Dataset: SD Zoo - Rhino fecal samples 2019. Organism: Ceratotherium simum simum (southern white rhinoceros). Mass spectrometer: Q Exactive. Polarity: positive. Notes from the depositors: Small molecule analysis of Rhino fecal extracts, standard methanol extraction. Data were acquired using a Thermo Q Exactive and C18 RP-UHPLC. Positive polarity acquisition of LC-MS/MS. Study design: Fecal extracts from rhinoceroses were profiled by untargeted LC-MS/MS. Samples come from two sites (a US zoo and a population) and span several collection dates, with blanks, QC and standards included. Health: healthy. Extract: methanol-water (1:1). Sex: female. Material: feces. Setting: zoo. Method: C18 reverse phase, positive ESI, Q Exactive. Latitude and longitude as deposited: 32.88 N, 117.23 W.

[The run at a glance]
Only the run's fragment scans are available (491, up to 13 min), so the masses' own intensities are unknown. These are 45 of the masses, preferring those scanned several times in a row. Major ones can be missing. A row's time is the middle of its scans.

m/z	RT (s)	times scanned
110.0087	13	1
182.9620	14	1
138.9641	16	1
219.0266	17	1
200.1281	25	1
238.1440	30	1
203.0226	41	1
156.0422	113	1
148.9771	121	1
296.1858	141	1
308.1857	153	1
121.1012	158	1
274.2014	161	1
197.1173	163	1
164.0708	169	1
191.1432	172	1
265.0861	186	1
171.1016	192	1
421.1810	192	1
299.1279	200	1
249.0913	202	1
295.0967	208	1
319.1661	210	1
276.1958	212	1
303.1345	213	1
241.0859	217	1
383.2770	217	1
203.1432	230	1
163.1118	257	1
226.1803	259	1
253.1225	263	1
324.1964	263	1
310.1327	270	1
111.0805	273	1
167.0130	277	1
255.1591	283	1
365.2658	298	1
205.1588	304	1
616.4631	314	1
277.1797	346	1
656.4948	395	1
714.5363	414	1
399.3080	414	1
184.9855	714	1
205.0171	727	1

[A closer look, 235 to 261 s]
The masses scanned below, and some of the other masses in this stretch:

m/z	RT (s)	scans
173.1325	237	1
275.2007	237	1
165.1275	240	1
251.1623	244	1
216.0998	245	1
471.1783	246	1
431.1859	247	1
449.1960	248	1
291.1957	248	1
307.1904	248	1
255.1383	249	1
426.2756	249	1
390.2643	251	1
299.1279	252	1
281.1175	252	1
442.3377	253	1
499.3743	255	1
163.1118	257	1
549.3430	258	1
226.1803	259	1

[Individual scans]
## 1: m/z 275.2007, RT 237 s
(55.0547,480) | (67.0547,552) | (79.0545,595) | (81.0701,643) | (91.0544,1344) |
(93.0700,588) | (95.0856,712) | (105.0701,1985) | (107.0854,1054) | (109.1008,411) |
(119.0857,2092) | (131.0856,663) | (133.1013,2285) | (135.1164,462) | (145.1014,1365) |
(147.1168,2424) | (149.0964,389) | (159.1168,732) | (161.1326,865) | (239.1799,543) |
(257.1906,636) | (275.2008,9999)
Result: The ion is C18H27O2+. Likely class: Fatty Acyls.
Peak assignments:
  55.0547 C4H7+
  67.0547 C5H7+
  79.0545 C6H7+
  81.0701 C6H9+
  91.0544 C7H7+
  93.0700 C7H9+
  95.0856 C7H11+
  105.0701 C8H9+
  107.0854 C8H11+
  109.1008 C8H13+
  119.0857 C9H11+
  131.0856 C10H11+
  133.1013 C10H13+
  135.1164 C10H15+
  145.1014 C11H13+
  147.1168 C11H15+
  149.0964 C10H13O+
  159.1168 C12H15+
  161.1326 C12H17+
  239.1799 C18H23+ loss of 2 H2O
  257.1906 C18H25O+ loss of H2O
  275.2008 precursor

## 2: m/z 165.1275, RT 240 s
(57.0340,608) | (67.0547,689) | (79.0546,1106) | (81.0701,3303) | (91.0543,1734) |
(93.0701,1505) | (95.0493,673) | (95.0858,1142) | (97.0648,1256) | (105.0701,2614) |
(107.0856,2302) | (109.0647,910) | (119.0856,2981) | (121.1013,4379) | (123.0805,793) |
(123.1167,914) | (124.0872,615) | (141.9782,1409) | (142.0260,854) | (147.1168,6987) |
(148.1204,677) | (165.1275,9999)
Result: The ion is C11H17O+.
Peak assignments:
  57.0340 C3H5O+
  67.0547 C5H7+ loss of C6H10O
  79.0546 C6H7+ loss of C5H10O
  81.0701 C6H9+ loss of C5H8O
  91.0543 C7H7+ loss of C4H10O
  93.0701 C7H9+ loss of C4H8O
  95.0493 C6H7O+ loss of C5H10
  95.0858 C7H11+ loss of C4H6O
  97.0648 C6H9O+ loss of C5H8
  105.0701 C8H9+ loss of C3H8O
  107.0856 C8H11+ loss of C3H6O
  109.0647 C7H9O+ loss of C4H8
  119.0856 C9H11+ loss of C2H6O
  121.1013 C9H13+ loss of C2H4O
  123.0805 C8H11O+ loss of C3H6
  123.1167 C9H15+ loss of C2H2O
  147.1168 C11H15+ loss of H2O
  165.1275 precursor

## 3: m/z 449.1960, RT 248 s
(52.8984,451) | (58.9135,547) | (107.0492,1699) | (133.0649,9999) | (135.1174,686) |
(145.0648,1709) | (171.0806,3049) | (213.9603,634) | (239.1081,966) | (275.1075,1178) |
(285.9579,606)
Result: Ion C27H29O6+, likely [M+H]+ of C27H28O6; structure open.
Peak assignments:
  107.0492 C7H7O+
  133.0649 C9H9O+
  135.1174 C10H15+
  145.0648 C10H9O+
  171.0806 C12H11O+
  275.1075 C19H15O2+

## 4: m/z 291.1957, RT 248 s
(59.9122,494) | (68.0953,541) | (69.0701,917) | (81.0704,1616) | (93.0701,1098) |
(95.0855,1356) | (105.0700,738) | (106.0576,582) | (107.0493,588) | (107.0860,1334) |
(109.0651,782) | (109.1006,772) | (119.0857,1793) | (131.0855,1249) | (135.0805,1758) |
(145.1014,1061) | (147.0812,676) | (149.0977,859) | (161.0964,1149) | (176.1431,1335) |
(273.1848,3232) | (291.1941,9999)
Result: The ion is C18H27O3+.
Peak assignments:
  69.0701 C5H9+
  81.0704 C6H9+
  93.0701 C7H9+
  95.0855 C7H11+
  105.0700 C8H9+
  107.0493 C7H7O+
  107.0860 C8H11+
  109.0651 C7H9O+
  109.1006 C8H13+
  119.0857 C9H11+
  131.0855 C10H11+
  135.0805 C9H11O+
  145.1014 C11H13+
  147.0812 C10H11O+
  161.0964 C11H13O+
  273.1848 C18H25O2+ loss of H2O
  291.1941 precursor

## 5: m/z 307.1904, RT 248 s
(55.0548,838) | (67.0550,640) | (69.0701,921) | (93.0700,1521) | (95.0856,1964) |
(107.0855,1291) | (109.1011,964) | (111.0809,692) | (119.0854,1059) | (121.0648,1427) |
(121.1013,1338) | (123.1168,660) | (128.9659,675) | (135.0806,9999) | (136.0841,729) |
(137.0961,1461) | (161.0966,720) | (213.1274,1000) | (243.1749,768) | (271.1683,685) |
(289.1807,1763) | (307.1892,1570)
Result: The ion is C18H27O4+.
Peak assignments:
  55.0548 C4H7+
  67.0550 C5H7+
  69.0701 C5H9+
  93.0700 C7H9+
  95.0856 C7H11+
  107.0855 C8H11+
  109.1011 C8H13+
  111.0809 C7H11O+
  119.0854 C9H11+
  121.0648 C8H9O+
  121.1013 C9H13+
  123.1168 C9H15+
  135.0806 C9H11O+
  137.0961 C9H13O+
  161.0966 C11H13O+
  213.1274 C15H17O+
  243.1749 C17H23O+ loss of CH2O2 + H2O
  289.1807 C18H25O3+ loss of H2O
  307.1892 precursor

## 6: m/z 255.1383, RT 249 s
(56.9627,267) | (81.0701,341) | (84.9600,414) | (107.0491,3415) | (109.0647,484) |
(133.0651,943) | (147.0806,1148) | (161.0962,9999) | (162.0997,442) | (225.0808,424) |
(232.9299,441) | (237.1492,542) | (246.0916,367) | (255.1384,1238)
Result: The ion is C17H19O2+.
Candidates for C17H18O2 [M+H]+, with the chance of each:
  4-[1-(4-hydroxyphenyl)cyclopentyl]phenol, Oc1ccc(C2(c3ccc(O)cc3)CCCC2)cc1 (0.14)
  something else (0.86)
Peak assignments:
  107.0491 C7H7O+
  109.0647 C7H9O+
  133.0651 C9H9O+
  147.0806 C10H11O+
  161.0962 C11H13O+ loss of C6H6O
  255.1384 precursor

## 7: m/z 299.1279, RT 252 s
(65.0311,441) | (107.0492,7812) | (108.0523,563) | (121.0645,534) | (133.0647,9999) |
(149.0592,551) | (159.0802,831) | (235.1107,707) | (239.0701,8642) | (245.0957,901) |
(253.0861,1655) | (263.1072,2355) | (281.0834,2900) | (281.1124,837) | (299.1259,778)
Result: C18H18O4, [M+H]+: Enterolactone or an isomer (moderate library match). O=C1OCC(Cc2cccc(O)c2)C1Cc1cccc(O)c1.
Peak assignments:
  107.0492 C7H7O+
  121.0645 C8H9O+
  133.0647 C9H9O+
  149.0592 C9H9O2+
  159.0802 C11H11O+
  245.0957 C18H13O+ loss of 3 H2O
  263.1072 C18H15O2+ loss of 2 H2O
  299.1259 precursor

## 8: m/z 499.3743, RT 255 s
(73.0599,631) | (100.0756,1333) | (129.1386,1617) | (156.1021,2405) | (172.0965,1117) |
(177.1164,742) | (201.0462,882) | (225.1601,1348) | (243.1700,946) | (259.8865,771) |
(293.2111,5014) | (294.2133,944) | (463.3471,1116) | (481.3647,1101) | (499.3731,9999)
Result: The ion is C27H51N2O6+.
Peak assignments:
  100.0756 C5H10NO+
  129.1386 C7H17N2+
  156.1021 C8H14NO2+
  172.0965 C8H14NO3+
  225.1601 C12H21N2O2+
  243.1700 C12H23N2O3+
  293.2111 C18H29O3+
  481.3647 C27H49N2O5+ loss of H2O
  499.3731 precursor

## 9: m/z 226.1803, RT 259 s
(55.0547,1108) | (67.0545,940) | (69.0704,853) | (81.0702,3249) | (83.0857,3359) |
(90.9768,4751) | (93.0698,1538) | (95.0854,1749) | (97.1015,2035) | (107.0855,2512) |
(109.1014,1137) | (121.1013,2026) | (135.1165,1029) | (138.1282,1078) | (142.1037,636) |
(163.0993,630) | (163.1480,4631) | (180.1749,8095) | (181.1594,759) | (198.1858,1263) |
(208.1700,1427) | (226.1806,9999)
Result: The ion is C13H24NO2+.
Peak assignments:
  55.0547 C4H7+
  67.0545 C5H7+
  69.0704 C5H9+
  81.0702 C6H9+
  83.0857 C6H11+
  93.0698 C7H9+
  95.0854 C7H11+
  97.1015 C7H13+
  107.0855 C8H11+
  109.1014 C8H13+
  121.1013 C9H13+
  135.1165 C10H15+ loss of C3H9NO2
  138.1282 C9H16N+ loss of C4H8O2
  163.1480 C12H19+ loss of CH5NO2
  180.1749 C12H22N+ loss of CH2O2
  181.1594 C12H21O+ loss of CH3NO
  198.1858 C12H24NO+ loss of CO
  208.1700 C13H22NO+ loss of H2O
  226.1806 precursor

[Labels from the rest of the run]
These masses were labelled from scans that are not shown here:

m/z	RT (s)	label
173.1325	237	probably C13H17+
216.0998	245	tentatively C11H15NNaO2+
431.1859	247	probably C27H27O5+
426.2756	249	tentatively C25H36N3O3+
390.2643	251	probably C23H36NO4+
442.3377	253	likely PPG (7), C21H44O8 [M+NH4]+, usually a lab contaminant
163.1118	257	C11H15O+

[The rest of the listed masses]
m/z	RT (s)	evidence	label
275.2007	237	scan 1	C18H27O2+
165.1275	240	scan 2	C11H17O+
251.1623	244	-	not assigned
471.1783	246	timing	probably [M+Na]+ of the molecule that gives 449.1960 (C27H28O6)
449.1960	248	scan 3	probably C27H28O6 [M+H]+
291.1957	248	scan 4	C18H27O3+
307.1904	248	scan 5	C18H27O4+
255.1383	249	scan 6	C17H19O2+
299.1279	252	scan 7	tentatively Enterolactone or an isomer, C18H18O4 [M+H]+
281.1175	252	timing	probably [M+H-H2O]+ of the molecule that gives 299.1279 (tentatively Enterolactone or an isomer)
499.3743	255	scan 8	C27H51N2O6+
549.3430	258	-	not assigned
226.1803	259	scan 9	C13H24NO2+

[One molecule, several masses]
- At 248 s, 2 masses probably come from one molecule, C27H28O6: 449.1960 [M+H]+ and 471.1783 [M+Na]+.
- At 252 s, 2 masses probably come from one molecule, tentatively Enterolactone or an isomer (C18H18O4): 299.1279 [M+H]+ and 281.1175 [M+H-H2O]+.